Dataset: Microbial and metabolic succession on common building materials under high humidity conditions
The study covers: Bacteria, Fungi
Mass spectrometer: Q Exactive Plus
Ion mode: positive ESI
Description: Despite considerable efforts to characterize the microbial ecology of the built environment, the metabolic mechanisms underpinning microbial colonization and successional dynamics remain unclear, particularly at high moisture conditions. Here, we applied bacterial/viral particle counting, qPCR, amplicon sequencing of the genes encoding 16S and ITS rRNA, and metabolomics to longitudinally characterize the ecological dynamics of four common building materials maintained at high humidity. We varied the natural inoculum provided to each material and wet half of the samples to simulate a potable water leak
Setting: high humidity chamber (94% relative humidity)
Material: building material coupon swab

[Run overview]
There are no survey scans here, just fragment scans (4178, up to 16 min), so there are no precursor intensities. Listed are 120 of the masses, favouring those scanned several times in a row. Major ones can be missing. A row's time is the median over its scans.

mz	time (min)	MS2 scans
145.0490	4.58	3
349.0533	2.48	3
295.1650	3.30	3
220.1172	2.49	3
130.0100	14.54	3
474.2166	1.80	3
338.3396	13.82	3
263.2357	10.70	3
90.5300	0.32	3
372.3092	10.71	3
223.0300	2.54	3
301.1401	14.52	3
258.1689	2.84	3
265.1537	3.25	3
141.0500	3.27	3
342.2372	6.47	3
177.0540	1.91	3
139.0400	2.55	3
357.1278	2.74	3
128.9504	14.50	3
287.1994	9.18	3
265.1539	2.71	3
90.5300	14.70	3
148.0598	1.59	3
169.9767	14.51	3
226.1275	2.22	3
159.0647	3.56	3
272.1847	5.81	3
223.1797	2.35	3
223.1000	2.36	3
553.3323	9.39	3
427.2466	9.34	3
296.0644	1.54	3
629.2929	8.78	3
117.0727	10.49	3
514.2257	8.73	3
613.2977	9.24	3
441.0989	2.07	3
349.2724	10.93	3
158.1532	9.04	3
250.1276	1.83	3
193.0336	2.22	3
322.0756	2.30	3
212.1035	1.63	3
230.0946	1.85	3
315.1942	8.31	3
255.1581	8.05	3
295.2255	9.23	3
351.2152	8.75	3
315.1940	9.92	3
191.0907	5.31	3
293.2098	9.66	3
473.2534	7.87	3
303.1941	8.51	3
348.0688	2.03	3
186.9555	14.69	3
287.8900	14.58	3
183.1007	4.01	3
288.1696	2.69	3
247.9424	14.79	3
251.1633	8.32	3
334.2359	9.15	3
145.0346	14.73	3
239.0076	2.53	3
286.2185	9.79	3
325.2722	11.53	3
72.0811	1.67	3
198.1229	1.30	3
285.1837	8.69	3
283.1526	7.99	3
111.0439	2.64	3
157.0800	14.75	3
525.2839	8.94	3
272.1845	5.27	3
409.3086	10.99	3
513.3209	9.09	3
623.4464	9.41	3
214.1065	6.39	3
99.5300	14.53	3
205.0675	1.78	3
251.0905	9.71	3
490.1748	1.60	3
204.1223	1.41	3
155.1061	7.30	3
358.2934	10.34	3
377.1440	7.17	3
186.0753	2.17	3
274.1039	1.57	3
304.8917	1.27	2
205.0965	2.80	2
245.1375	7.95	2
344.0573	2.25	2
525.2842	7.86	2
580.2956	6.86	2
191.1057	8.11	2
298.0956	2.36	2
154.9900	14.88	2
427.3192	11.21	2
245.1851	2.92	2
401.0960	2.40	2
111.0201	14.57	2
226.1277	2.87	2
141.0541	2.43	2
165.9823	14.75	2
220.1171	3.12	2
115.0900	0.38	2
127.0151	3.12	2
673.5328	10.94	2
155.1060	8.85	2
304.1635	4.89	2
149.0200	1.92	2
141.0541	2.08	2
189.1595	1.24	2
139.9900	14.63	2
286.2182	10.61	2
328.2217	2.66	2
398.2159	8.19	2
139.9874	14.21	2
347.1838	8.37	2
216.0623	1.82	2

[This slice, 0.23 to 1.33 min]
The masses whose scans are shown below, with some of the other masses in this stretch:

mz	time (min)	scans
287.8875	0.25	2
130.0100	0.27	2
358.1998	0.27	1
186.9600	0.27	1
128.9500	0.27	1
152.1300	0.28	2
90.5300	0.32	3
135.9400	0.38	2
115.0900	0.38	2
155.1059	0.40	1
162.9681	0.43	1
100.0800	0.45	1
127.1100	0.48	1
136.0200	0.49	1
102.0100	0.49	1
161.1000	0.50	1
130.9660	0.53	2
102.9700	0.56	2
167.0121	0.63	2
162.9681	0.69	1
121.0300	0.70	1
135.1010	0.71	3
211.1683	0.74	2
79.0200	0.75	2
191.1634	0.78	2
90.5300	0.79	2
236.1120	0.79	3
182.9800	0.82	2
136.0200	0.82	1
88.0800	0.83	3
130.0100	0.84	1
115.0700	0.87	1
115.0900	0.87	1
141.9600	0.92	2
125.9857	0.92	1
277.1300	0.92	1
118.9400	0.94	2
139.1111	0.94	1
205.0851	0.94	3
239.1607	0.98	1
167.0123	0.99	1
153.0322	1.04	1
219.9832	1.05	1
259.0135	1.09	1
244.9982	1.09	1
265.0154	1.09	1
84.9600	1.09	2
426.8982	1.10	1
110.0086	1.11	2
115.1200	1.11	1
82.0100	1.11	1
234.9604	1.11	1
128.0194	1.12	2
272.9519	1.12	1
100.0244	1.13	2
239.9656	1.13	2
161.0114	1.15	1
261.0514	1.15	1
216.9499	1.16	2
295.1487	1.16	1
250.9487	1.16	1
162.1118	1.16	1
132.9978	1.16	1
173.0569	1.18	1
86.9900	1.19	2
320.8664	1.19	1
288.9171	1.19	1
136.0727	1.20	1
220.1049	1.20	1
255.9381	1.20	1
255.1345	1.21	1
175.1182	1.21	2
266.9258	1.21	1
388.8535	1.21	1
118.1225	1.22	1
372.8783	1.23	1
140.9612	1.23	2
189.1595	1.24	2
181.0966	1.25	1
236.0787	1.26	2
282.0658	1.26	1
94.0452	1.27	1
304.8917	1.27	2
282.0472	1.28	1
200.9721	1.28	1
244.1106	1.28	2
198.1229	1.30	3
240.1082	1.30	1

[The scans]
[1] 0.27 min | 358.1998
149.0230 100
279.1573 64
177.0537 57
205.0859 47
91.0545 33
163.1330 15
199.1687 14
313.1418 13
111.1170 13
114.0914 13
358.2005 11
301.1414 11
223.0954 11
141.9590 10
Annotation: Tentative composition C21H28NO4+. Estimated probability 0.66.
Annotated peaks:
358.2005 = C21H28NO4+ (precursor)
313.1418 = C19H21O4+ loss of C2H7N
223.0954 = C12H15O4+
205.0859 = C12H13O3+
199.1687 = C12H23O2+
177.0537 = C10H9O3+
163.1330 = C8H19O3+
149.0230 = C8H5O3+
114.0914 = C6H12NO+
111.1170 = C8H15+
91.0545 = C7H7+

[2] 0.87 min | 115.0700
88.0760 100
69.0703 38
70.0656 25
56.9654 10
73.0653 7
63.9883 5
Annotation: No confident match or formula.

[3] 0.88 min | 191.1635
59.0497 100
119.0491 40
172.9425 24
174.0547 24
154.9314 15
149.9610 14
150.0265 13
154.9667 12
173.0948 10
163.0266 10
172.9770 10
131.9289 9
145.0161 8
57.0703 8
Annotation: Tentative composition C10H23O3+. Some main peaks are unassigned, so the spectrum may be mixed.

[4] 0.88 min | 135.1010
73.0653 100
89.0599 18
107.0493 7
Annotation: Tentatively 2-(2-Ethoxyethoxy)ethanol, CCOCCOCCO or a related isomer (C6H14O3, [M+H]+). Estimated probability 0.52.
Annotated peaks:
89.0599 = C4H9O2+ loss of C2H6O
73.0653 = C4H9O+ loss of C2H6O2
Candidates for C6H14O3 [M+H]+, with the chance of each:
2-(2-Ethoxyethoxy)ethanol, CCOCCOCCO: 0.47
not listed: 0.53

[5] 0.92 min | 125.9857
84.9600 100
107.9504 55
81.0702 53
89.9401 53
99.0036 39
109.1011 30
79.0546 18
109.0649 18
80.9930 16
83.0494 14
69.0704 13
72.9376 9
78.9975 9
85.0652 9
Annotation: Reads as inorganic or metal-containing ion. This scan alone may not settle the call. Estimated probability 0.78.

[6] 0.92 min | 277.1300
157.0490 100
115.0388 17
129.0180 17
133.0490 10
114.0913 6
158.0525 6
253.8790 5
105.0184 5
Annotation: By mass alone: 115.0388 C5H7O3+, 114.0913 C6H12NO+.

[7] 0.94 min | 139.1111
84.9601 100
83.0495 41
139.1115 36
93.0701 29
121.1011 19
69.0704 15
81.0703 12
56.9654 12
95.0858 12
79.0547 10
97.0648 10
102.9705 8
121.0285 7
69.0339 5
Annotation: The ion is C9H15O+. Estimated probability 1.00.
Annotated peaks:
139.1115 = C9H15O+ (precursor)
121.1011 = C9H13+ loss of H2O
97.0648 = C6H9O+ loss of C3H6
95.0858 = C7H11+ loss of C2H4O
93.0701 = C7H9+ loss of C2H6O
83.0495 = C5H7O+ loss of C4H8
81.0703 = C6H9+ loss of C3H6O
79.0547 = C6H7+ loss of C3H8O
69.0704 = C5H9+ loss of C4H6O
69.0339 = C4H5O+ loss of C5H10
Candidates for C9H14O [M+H]+, with the chance of each:
Trans,cis-2,6-Nonadienal, CCC=CCCC=CC=O: 0.08
7-methyloct-6-en-1-yn-3-ol, C#CC(O)CCC=C(C)C: 0.05
CC(C)C1C=CC(=O)CC1: 0.05
not listed: 0.82

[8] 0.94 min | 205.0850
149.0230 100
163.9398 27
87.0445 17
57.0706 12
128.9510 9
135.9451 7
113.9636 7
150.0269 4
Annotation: Tentative composition C12H13O3+. This scan alone may not settle the call. Estimated probability 0.76.
Annotated peaks:
149.0230 = C8H5O3+ loss of C4H8
87.0445 = C4H7O2+
57.0706 = C4H9+
Candidates for C12H14O4 [M+H-H2O]+, with the chance of each:
Monobutyl phthalate, CCCCOC(=O)c1ccccc1C(=O)O: 0.20
Diethyl phthalate, CCOC(=O)c1ccccc1C(=O)OCC: 0.03
not listed: 0.77

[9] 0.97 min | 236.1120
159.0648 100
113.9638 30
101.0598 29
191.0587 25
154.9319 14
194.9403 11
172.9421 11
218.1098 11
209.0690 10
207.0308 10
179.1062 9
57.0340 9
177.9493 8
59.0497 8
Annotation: [M+NH4]+ of C9H14O6; probably triacetin, CC(=O)OCC(COC(C)=O)OC(C)=O or a near isomer. Estimated probability 0.75.
Annotated peaks:
159.0648 = C7H11O4+ loss of C2H7NO2
101.0598 = C5H9O2+
59.0497 = C3H7O+
57.0340 = C3H5O+
Candidates for C9H14O6 [M+NH4]+, with the chance of each:
triacetin, CC(=O)OCC(COC(C)=O)OC(C)=O: 0.37
1,1-diacetyloxypropan-2-yl acetate, CC(=O)OC(C)C(OC(C)=O)OC(C)=O: 0.07
not listed: 0.56

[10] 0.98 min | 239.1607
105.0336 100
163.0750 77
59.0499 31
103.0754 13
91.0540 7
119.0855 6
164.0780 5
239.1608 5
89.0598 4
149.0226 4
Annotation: Tentative composition C12H24NaO3+. Another ion of the same compound would help confirm this.

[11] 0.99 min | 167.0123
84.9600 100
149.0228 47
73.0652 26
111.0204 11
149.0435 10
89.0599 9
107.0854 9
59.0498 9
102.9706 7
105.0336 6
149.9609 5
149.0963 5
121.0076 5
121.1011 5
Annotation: By mass alone: 59.0498 C3H7O+.

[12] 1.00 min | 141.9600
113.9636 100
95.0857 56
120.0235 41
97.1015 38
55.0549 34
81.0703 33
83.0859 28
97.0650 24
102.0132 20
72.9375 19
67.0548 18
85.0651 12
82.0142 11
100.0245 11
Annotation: Unknown.

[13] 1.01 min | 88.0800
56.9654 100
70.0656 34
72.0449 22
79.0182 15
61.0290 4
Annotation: Not annotated.

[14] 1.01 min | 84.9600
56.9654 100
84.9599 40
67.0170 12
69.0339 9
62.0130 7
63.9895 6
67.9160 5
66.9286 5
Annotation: Mass differences fit CO to 56.9654.

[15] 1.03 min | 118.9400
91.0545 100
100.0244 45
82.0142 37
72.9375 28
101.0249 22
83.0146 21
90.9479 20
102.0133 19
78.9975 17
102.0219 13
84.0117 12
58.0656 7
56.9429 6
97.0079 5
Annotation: Unassigned.

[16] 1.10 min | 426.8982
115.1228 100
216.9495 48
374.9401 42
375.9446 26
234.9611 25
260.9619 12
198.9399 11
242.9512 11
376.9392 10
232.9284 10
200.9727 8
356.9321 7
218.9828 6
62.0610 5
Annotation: Reads as inorganic or metal-containing ion. Estimated probability 0.80.

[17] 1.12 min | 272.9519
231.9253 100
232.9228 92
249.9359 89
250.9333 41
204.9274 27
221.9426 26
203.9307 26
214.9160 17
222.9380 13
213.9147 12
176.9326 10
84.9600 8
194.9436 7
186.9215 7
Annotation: Reads as inorganic or metal-containing ion. Estimated probability 0.80.

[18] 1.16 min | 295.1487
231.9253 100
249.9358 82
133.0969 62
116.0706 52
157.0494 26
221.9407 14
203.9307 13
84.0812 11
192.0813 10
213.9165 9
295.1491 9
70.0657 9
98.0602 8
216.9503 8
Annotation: Mass differences fit C6H10O5 to 133.0969. By mass alone: 133.0969 C5H13N2O2+, 116.0706 C5H10NO2+, 98.0602 C5H8NO+, 84.0812 C5H10N+, 70.0657 C4H8N+.

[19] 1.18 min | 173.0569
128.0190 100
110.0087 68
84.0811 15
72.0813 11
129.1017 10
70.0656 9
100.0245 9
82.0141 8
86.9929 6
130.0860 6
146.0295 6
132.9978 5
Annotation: By mass alone: 70.0656 C4H8N+.

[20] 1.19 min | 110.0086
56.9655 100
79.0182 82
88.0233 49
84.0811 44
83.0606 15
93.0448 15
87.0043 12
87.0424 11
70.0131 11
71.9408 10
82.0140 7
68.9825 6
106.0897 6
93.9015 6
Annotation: No annotation.

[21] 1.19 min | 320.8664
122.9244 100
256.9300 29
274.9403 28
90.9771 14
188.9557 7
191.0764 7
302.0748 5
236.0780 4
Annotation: Reads as inorganic or metal-containing ion. Estimated probability 0.80.

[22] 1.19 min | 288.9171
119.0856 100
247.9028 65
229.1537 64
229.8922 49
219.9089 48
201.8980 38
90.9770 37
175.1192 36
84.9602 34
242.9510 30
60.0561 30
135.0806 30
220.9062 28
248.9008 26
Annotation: Reads as inorganic or metal-containing ion. Estimated probability 0.80.

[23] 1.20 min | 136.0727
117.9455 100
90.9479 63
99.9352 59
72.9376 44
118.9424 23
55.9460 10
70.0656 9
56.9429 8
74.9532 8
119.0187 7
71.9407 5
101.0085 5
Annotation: The ion is C6H11NNaO+. Another ion of the same compound would help confirm this. Some main peaks are unassigned, so the spectrum may be mixed.

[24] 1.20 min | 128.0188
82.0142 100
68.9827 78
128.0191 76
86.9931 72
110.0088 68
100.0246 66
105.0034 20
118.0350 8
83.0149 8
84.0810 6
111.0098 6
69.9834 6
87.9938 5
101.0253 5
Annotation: Reads as magnesium adduct ion (MgC3H6NO3+). Estimated probability 0.56.

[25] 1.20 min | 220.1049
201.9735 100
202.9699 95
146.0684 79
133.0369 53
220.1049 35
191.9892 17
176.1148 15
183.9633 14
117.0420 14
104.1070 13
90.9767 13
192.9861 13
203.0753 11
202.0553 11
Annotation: Tentative composition C9H15N3NaO2+.

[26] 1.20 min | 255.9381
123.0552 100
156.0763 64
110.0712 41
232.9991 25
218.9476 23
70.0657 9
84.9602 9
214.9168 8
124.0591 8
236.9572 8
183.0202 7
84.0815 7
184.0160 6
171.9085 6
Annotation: Reads as inorganic or metal-containing ion. This scan alone may not settle the call. Estimated probability 0.69.

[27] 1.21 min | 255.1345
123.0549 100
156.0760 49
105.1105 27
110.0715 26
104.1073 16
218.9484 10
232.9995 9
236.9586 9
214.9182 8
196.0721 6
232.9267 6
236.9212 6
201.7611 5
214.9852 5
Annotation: By mass alone: 104.1073 C5H14NO+.

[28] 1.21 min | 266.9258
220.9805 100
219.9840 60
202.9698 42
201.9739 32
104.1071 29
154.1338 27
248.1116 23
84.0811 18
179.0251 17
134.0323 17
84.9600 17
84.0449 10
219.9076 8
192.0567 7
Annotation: Reads as inorganic or metal-containing ion. Estimated probability 0.80.

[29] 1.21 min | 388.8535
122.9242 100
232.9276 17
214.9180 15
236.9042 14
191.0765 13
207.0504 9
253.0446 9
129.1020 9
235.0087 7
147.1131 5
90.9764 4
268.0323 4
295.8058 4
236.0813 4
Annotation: Reads as inorganic or metal-containing ion. Estimated probability 0.80.

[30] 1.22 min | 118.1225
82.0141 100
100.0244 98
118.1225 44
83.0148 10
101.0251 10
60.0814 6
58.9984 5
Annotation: The ion is C6H16NO+. Some main peaks are unassigned, so the spectrum may be mixed.

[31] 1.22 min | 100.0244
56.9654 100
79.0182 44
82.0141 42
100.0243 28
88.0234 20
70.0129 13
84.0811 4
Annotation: Mass differences fit H2O to 82.0141.

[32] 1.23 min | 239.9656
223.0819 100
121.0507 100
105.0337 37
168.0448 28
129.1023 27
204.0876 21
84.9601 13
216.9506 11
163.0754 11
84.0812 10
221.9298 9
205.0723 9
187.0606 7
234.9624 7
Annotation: Reads as inorganic or metal-containing ion. This scan alone may not settle the call. Estimated probability 0.78.

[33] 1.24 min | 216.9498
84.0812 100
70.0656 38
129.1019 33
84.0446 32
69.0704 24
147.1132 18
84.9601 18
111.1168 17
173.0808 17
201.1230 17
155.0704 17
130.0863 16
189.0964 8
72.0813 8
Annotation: Reads as inorganic or metal-containing ion. This scan alone may not settle the call. Estimated probability 0.78.

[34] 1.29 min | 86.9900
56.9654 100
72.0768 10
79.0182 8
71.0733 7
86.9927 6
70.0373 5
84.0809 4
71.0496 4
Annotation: Reads as inorganic or metal-containing ion. This scan alone may not settle the call. Estimated probability 0.78.

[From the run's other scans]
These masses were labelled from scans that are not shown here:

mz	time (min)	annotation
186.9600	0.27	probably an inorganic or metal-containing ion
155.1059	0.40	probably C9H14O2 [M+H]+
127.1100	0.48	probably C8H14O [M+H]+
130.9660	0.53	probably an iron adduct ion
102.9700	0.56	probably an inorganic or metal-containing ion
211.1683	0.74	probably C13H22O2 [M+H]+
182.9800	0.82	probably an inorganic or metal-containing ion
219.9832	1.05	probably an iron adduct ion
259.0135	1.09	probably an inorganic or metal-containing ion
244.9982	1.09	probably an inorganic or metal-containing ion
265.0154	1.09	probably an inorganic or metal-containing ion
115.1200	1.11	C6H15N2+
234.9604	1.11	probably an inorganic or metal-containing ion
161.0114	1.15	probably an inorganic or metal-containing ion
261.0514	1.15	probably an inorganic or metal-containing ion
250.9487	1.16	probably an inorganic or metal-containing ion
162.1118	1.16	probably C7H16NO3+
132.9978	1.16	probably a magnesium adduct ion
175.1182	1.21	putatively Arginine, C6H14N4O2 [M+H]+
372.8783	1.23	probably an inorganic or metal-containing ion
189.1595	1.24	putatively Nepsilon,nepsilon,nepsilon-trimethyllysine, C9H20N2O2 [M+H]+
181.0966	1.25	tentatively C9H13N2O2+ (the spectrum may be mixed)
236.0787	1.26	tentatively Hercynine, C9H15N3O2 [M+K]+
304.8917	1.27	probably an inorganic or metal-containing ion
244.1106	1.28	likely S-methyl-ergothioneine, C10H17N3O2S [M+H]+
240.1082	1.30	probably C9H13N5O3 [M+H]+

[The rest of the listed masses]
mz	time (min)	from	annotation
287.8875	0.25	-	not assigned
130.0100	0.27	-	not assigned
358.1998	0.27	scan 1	tentatively C21H28NO4+
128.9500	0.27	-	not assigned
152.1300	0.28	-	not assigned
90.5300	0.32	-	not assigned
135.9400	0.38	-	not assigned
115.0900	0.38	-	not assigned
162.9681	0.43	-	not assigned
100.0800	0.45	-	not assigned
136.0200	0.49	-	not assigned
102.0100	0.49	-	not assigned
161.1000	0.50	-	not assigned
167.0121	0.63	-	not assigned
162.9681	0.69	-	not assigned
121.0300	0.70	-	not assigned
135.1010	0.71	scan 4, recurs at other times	tentatively 2-(2-Ethoxyethoxy)ethanol or an isomer, C6H14O3 [M+H]+, usually a lab contaminant (perhaps background, or a peak's tail)
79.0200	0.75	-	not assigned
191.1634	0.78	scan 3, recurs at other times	tentatively C10H23O3+ (the spectrum may be mixed) (perhaps background, or a peak's tail)
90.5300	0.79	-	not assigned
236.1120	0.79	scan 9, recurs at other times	likely triacetin or an isomer, C9H14O6 [M+NH4]+ (perhaps background, or a peak's tail)
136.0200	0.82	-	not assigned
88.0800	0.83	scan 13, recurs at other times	not assigned (perhaps background, or a peak's tail)
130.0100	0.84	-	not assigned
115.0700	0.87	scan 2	not assigned
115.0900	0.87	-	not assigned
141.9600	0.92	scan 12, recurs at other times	not assigned (perhaps background, or a peak's tail)
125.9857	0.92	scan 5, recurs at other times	probably an inorganic or metal-containing ion (perhaps background, or a peak's tail)
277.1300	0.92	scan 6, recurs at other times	not assigned (perhaps background, or a peak's tail)
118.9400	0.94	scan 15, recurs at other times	not assigned (perhaps background, or a peak's tail)
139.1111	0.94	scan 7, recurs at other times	C9H15O+ (perhaps background, or a peak's tail)
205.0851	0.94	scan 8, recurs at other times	tentatively C12H13O3+ (perhaps background, or a peak's tail)
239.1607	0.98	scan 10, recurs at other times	tentatively C12H24NaO3+ (perhaps background, or a peak's tail)
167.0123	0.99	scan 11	not assigned
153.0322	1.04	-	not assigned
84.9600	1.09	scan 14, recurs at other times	not assigned (perhaps background, or a peak's tail)
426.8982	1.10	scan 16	probably an inorganic or metal-containing ion
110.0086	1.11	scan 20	not assigned
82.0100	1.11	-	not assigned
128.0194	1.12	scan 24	probably a magnesium adduct ion
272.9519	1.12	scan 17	probably an inorganic or metal-containing ion
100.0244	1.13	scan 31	not assigned
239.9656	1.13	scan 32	probably an inorganic or metal-containing ion
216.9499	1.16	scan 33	probably an inorganic or metal-containing ion
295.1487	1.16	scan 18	not assigned
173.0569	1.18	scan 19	not assigned
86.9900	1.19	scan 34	probably an inorganic or metal-containing ion
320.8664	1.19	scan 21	probably an inorganic or metal-containing ion
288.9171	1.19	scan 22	probably an inorganic or metal-containing ion
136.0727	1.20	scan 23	probably C6H11NNaO+ (the spectrum may be mixed)
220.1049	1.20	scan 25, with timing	probably [M+Na]+ of the molecule that gives 236.0787 (tentatively Hercynine)
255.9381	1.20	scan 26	probably an inorganic or metal-containing ion
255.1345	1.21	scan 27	not assigned
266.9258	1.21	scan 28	probably an inorganic or metal-containing ion
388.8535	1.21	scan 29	probably an inorganic or metal-containing ion
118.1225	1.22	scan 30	probably C6H16NO+ (the spectrum may be mixed)
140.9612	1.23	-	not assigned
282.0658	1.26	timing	probably [M+K]+ of the molecule that gives 244.1106 (likely S-methyl-ergothioneine)
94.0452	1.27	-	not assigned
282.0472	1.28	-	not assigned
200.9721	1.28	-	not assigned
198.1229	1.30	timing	probably [M+H]+ of the molecule that gives 236.0787 (tentatively Hercynine)

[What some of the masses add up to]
- At 1.26 min, 3 masses probably come from one molecule, tentatively Hercynine (C9H15N3O2): 236.0787 [M+K]+, 198.1229 [M+H]+ and 220.1049 [M+Na]+.
- At 1.28 min, 2 masses probably come from one molecule, likely S-methyl-ergothioneine (C10H17N3O2S): 244.1106 [M+H]+ and 282.0658 [M+K]+.